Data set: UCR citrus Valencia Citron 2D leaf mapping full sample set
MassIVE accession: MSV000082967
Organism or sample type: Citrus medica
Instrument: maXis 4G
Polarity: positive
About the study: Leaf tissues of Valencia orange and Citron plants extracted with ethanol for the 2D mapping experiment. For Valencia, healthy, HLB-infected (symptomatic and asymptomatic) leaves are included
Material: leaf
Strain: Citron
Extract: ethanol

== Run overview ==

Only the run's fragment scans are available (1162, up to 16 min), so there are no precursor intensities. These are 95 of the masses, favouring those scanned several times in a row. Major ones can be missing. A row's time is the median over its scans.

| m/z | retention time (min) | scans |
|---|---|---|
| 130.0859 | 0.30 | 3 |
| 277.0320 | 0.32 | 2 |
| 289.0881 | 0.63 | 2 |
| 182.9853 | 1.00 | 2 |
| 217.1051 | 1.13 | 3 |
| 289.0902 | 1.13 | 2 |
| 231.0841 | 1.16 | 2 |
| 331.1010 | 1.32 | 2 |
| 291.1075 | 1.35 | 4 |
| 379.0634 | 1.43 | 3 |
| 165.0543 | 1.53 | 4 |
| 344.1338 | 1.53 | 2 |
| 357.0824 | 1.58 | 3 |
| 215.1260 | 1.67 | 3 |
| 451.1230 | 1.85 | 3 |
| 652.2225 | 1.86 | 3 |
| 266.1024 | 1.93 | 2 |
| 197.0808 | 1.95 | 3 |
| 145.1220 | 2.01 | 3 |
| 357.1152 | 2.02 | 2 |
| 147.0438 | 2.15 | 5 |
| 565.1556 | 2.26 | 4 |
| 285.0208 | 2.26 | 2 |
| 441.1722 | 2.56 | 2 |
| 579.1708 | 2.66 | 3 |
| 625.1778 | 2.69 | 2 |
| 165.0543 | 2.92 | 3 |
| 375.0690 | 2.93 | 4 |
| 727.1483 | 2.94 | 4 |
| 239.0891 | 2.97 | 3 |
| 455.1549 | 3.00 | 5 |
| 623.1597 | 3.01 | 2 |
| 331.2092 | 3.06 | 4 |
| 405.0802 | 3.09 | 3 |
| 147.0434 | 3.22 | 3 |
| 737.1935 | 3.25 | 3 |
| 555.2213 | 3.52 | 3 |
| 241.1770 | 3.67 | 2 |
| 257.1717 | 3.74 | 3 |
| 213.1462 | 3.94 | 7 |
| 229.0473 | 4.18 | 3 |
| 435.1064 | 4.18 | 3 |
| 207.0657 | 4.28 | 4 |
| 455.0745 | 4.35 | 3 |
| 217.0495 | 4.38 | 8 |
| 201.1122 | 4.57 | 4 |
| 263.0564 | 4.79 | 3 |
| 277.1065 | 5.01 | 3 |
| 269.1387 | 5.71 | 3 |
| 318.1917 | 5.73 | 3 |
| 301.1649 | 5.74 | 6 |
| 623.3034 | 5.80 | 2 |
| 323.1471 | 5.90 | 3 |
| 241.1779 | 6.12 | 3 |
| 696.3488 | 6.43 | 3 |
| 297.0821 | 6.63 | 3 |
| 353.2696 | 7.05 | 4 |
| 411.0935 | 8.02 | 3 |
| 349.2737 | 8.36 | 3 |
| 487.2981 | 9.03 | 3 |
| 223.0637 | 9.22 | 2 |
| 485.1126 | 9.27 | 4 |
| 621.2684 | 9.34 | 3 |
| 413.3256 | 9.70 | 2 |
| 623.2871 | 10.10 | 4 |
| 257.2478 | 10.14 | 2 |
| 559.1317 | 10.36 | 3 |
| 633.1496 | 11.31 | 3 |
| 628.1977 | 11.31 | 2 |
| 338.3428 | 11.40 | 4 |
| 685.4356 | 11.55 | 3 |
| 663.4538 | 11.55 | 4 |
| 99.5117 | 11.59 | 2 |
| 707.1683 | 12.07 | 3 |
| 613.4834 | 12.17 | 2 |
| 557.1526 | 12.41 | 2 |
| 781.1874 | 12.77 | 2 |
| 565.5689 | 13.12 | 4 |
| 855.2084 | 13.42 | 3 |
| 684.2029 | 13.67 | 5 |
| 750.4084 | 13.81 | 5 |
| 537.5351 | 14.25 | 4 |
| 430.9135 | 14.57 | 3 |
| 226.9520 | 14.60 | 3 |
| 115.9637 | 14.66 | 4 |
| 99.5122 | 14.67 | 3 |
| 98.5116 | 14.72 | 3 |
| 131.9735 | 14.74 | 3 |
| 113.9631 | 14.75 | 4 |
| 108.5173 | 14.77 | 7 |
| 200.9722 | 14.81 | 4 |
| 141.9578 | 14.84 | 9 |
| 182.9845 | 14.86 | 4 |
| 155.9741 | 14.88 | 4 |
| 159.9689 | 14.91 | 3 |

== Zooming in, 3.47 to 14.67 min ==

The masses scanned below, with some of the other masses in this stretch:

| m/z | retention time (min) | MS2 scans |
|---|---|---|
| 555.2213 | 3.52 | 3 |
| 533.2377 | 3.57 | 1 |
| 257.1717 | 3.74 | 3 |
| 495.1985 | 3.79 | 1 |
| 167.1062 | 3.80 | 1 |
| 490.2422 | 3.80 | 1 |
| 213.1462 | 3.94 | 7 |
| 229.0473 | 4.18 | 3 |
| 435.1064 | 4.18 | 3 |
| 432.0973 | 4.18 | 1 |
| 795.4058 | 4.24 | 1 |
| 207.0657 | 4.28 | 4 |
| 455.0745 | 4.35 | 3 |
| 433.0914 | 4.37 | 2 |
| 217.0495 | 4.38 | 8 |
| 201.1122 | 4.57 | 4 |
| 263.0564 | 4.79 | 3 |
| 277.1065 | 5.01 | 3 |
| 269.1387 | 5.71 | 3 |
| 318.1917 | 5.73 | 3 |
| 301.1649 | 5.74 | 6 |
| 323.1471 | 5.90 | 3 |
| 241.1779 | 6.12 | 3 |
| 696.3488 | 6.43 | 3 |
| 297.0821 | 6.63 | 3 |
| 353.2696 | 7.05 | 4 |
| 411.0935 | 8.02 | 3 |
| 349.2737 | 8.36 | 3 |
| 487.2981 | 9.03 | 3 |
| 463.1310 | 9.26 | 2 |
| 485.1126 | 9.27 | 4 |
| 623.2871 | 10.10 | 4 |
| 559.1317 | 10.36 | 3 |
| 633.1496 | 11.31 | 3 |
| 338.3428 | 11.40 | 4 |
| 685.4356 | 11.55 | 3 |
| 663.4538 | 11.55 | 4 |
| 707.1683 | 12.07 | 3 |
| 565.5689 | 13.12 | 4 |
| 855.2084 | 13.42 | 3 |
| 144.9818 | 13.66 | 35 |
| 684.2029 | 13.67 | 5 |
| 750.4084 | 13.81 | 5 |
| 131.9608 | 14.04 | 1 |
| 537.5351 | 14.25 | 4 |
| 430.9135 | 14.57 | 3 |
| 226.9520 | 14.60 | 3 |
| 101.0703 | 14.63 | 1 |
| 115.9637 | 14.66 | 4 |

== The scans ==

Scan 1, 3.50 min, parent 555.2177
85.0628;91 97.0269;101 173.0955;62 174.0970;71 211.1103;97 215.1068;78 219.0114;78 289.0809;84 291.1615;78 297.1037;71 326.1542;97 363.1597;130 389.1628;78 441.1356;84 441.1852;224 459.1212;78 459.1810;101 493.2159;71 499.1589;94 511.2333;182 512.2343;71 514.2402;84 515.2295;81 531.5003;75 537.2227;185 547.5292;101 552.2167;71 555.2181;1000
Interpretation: Best ion formula, uncertain: C28H36NaO10+. This scan alone may not settle the call. Confidence 0.75.
Peak assignments:
173.0955: C12H13O+
215.1068: C14H15O2+
289.0809: C17H14NaO3+
441.1852: C23H30NaO7+ (loss of C5H6O3)
459.1212: C21H24NaO10+ (loss of C7H12)
459.1810: C28H27O6+
493.2159: C27H34NaO7+ (loss of CH2O3)
499.1589: C24H28NaO10+ (loss of C4H8)
515.2295: C28H35O9+ (loss of HNaO)
555.2181: C28H36NaO10+ (precursor)

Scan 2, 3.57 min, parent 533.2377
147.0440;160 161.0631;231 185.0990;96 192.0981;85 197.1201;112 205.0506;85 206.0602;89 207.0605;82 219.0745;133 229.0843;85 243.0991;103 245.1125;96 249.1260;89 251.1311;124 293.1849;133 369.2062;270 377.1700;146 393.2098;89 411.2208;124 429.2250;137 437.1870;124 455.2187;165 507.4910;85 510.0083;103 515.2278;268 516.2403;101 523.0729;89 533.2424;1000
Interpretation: Level 4: C32H31F3N2O2 | [M+H]+.
Peak assignments:
147.0440: C9H7O2+
192.0981: C9H13F3N+
219.0745: C9H10F3N2O+
229.0843: C12H12F3O+
393.2098: C25H27F2N2+ (loss of C7H5FO2)
437.1870: C30H26FO2+ (loss of C2H6F2N2)
515.2278: C32H30F3N2O+ (loss of H2O)
533.2424: C32H32F3N2O2+ (precursor)

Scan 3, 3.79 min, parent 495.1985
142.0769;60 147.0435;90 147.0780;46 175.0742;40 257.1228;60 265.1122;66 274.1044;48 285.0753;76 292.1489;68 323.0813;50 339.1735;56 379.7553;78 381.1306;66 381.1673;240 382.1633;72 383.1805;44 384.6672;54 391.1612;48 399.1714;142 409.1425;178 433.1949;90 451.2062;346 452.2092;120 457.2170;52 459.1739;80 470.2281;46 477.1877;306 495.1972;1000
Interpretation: Best ion formula, uncertain: C26H32NaO8+. Confidence 0.57.
Peak assignments:
147.0435: C9H7O2+
147.0780: C8H12NaO+
175.0742: C11H11O2+
257.1228: C9H21O8+
285.0753: C16H13O5+
383.1805: C21H28NaO5+ (loss of C5H4O3)
433.1949: C25H30NaO5+ (loss of CH2O3)
451.2062: C25H32NaO6+ (loss of CO2)
477.1877: C26H30NaO7+ (loss of H2O)
495.1972: C26H32NaO8+ (precursor)

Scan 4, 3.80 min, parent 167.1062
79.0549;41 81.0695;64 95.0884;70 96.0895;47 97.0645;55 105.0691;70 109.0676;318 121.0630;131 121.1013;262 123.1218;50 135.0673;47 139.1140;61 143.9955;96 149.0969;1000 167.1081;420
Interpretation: C10H15O2+; most likely C10H14O2 as [M+H]+. No structure assigned. Confidence 0.85.
Peak assignments:
79.0549: C6H7+ (loss of C4H8O2)
81.0695: C6H9+ (loss of C4H6O2)
97.0645: C6H9O+ (loss of C4H6O)
105.0691: C8H9+ (loss of C2H6O2)
121.1013: C9H13+ (loss of CH2O2)
149.0969: C10H13O+ (loss of H2O)
167.1081: C10H15O2+ (precursor)

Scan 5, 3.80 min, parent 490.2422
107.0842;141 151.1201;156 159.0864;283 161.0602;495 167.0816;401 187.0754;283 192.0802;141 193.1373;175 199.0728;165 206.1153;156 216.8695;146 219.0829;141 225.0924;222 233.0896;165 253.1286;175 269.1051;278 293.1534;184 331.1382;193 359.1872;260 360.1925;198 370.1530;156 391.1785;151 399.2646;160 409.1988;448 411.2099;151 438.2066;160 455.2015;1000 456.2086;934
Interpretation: Best ion formula, uncertain: C26H36NO8+. Another ion of the same compound would help confirm this. Confidence 0.61.
Peak assignments:
107.0842: C8H11+
161.0602: C10H9O2+
187.0754: C12H11O2+
192.0802: C14H10N+
206.1153: C12H16NO2+
253.1286: C10H21O7+
293.1534: C20H21O2+ (loss of C6H15NO6)
331.1382: C15H23O8+ (loss of C11H13N)
409.1988: C25H29O5+
455.2015: C26H31O7+ (loss of H2O + NH3)

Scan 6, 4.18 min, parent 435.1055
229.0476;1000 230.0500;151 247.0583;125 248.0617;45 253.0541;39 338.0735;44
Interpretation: Composition C22H20NaO8+; not identified further. Confidence 0.99.

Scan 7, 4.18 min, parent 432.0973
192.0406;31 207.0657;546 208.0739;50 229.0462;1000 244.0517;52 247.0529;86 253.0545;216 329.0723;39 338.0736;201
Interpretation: Unknown.

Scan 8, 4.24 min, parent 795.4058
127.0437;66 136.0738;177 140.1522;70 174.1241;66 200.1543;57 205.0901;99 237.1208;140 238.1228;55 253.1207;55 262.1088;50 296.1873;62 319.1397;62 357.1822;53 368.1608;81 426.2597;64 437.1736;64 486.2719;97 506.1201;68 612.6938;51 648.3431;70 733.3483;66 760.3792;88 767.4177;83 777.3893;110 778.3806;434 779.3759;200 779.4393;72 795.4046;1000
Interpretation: Neutral losses: NH3 to 778.3806, H2O to 777.3893.

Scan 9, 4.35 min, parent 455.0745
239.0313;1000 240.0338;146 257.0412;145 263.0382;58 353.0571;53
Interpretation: Composition C24H16NaO8+; not identified further. Confidence 0.99. Class: Coumarins and derivatives.
Peak assignments:
257.0412: C12H10NaO5+ (loss of C12H6O3)

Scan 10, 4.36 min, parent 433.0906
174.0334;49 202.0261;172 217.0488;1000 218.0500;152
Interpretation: Composition C24H17O8+; not identified further. Confidence 1.00.
Peak assignments:
217.0488: C12H9O4+

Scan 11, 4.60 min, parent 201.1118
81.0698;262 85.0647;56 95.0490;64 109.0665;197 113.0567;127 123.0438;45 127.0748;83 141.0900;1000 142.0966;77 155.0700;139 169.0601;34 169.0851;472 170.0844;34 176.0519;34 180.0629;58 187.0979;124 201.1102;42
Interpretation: C10H17O4+; most likely C10H16O4 as [M+H]+. No structure assigned. Confidence 0.94.
Chance of each structure for C10H16O4 [M+H]+:
21% dimethyl cyclohexanedicarboxylate, COC(=O)C1CCC(C(=O)OC)CC1
8% dimethyl cyclohexane-1,1-dicarboxylate, COC(=O)C1(C(=O)OC)CCCCC1
4% dimethyl (1R,2R)-cyclohexane-1,2-dicarboxylate, COC(=O)C1CCCCC1C(=O)OC
4% dimethyl 3-methylcyclopentane-1,1-dicarboxylate, COC(=O)C1(C(=O)OC)CCC(C)C1
63% other
Peak assignments:
81.0698: C6H9+ (loss of C4H8O4)
85.0647: C5H9O+ (loss of C5H8O3)
95.0490: C6H7O+ (loss of C4H10O3)
123.0438: C7H7O2+
127.0748: C7H11O2+ (loss of C3H6O2)
141.0900: C8H13O2+ (loss of C2H4O2)
155.0700: C8H11O3+ (loss of C2H6O)
169.0851: C9H13O3+ (loss of CH4O)
201.1102: C10H17O4+ (precursor)

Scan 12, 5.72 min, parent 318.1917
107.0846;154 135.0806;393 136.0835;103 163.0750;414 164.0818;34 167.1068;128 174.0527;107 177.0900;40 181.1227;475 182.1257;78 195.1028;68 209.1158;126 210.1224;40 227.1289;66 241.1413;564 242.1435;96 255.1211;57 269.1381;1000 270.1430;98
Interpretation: C15H28NO6+; most likely C15H24O6 as [M+NH4]+. No structure assigned. Confidence 0.95.
Peak assignments:
107.0846: C8H11+
135.0806: C9H11O+
163.0750: C10H11O2+
167.1068: C10H15O2+ (loss of C5H13NO4)
181.1227: C11H17O2+ (loss of C4H11NO4)
209.1158: C12H17O3+
227.1289: C12H19O4+ (loss of C3H9NO2)
241.1413: C13H21O4+ (loss of C2H7NO2)
255.1211: C13H19O5+
269.1381: C14H21O5+

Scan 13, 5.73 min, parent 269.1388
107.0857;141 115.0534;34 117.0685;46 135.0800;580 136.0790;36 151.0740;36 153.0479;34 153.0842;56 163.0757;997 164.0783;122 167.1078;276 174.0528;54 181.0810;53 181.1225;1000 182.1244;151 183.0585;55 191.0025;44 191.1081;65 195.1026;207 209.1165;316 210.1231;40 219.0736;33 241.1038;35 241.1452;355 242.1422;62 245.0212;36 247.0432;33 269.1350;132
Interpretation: Composition C14H21O5+; not identified further. Confidence 1.00.
Peak assignments:
107.0857: C8H11+ (loss of C6H10O5)
117.0685: C9H9+ (loss of C5H12O5)
135.0800: C9H11O+ (loss of C5H10O4)
163.0757: C10H11O2+ (loss of C4H10O3)
181.1225: C11H17O2+ (loss of C3H4O3)
195.1026: C11H15O3+ (loss of C3H6O2)
209.1165: C12H17O3+ (loss of C2H4O2)
269.1350: C14H21O5+ (precursor)

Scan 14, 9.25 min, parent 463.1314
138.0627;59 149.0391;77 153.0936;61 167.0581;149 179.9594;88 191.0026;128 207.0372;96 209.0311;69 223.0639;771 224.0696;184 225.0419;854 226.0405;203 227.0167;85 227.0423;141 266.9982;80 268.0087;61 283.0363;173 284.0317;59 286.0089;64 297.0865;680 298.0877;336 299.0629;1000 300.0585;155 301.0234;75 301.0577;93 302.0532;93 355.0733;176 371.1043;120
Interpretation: Likely siloxane background ion. Confidence 0.92.

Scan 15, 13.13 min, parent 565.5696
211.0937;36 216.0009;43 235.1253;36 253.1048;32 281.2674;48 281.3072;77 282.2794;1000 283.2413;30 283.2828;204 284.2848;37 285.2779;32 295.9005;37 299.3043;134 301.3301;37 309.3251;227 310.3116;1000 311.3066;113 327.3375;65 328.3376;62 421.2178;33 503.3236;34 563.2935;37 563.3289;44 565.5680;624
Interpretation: C36H73N2O2+; most likely C36H72N2O2 as [M+H]+. No structure assigned. Confidence 0.94.
Peak assignments:
282.2794: C18H36NO+
299.3043: C18H39N2O+
309.3251: C20H41N2+
310.3116: C20H40NO+
311.3066: C19H39N2O+
327.3375: C20H43N2O+
565.5680: C36H73N2O2+ (precursor)

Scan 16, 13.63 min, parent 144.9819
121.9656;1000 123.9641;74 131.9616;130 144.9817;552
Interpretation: Likely inorganic or metal-containing ion. Confidence 0.80.

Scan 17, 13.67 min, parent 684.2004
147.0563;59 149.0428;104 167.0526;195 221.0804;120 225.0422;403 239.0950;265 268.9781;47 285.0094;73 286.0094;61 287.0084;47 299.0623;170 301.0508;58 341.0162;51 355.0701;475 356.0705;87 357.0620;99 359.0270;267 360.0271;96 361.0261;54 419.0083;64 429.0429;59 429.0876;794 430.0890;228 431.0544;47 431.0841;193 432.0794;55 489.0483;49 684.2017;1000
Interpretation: Likely siloxane background ion. This scan alone may not settle the call. Confidence 0.93.

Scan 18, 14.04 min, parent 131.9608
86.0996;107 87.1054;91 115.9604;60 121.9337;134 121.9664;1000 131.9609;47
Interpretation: Likely inorganic or metal-containing ion. This scan alone may not settle the call. Confidence 0.76.

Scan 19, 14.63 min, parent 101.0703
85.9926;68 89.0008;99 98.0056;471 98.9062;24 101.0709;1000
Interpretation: Best ion formula, uncertain: C4H9N2O+. This scan alone may not settle the call.

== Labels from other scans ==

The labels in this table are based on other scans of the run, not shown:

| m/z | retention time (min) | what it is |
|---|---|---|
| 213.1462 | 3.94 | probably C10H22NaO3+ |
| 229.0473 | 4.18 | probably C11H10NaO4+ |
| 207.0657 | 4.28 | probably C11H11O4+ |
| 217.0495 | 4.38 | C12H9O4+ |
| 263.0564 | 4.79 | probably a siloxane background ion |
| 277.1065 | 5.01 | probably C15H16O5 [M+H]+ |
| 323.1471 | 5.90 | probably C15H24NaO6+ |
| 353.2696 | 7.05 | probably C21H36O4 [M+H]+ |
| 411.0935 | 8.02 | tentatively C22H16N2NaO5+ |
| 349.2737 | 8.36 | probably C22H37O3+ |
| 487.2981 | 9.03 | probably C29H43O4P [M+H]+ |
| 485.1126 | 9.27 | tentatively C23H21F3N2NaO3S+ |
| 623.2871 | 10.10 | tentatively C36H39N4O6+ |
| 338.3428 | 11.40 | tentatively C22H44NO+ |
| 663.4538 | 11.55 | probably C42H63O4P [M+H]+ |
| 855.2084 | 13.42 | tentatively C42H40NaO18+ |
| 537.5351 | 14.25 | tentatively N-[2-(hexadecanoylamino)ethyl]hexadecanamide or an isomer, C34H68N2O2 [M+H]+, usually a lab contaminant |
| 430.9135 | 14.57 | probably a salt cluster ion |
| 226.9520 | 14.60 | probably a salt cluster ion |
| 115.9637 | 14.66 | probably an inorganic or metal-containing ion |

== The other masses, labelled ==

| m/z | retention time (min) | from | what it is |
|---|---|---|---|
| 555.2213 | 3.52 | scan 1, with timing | tentatively C28H36NaO10+, though it may just be [M+Na]+ of the molecule that gives 533.2377 (C32H31F3N2O2) |
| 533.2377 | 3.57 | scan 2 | probably C32H31F3N2O2 [M+H]+ |
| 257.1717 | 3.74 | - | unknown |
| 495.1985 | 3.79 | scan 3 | tentatively C26H32NaO8+ |
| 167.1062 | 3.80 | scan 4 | probably C10H14O2 [M+H]+ |
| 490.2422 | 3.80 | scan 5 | tentatively C26H36NO8+ |
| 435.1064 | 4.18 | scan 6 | C22H20NaO8+ |
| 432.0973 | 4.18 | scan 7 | unknown |
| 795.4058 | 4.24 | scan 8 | unknown |
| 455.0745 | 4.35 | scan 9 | C24H16NaO8+ |
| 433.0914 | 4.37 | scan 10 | C24H17O8+ |
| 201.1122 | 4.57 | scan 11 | probably C10H16O4 [M+H]+ |
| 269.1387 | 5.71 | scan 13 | C14H21O5+ |
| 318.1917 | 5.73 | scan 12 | probably C15H24O6 [M+NH4]+ |
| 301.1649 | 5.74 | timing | probably [M+H]+ of the molecule that gives 318.1917 (C15H24O6) |
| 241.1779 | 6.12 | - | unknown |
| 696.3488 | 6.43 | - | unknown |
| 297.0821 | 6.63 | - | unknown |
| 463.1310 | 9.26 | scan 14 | probably a siloxane background ion |
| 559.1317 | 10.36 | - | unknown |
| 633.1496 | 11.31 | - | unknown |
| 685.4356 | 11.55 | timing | probably [M+Na]+ of the molecule that gives 663.4538 (C42H63O4P) |
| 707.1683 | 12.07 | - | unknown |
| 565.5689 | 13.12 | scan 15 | probably C36H72N2O2 [M+H]+ |
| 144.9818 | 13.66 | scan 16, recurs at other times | probably an inorganic or metal-containing ion (perhaps background, or a peak's tail) |
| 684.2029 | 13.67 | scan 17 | probably a siloxane background ion |
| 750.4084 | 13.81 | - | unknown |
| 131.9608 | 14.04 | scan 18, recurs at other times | probably an inorganic or metal-containing ion (perhaps background, or a peak's tail) |
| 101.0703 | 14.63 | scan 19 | tentatively C4H9N2O+ |

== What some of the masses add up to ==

- At 5.73 min, 2 masses probably come from one molecule, C15H24O6: 318.1917 [M+NH4]+ and 301.1649 [M+H]+.
- At 11.55 min, 2 masses probably come from one molecule, C42H63O4P: 663.4538 [M+H]+ and 685.4356 [M+Na]+.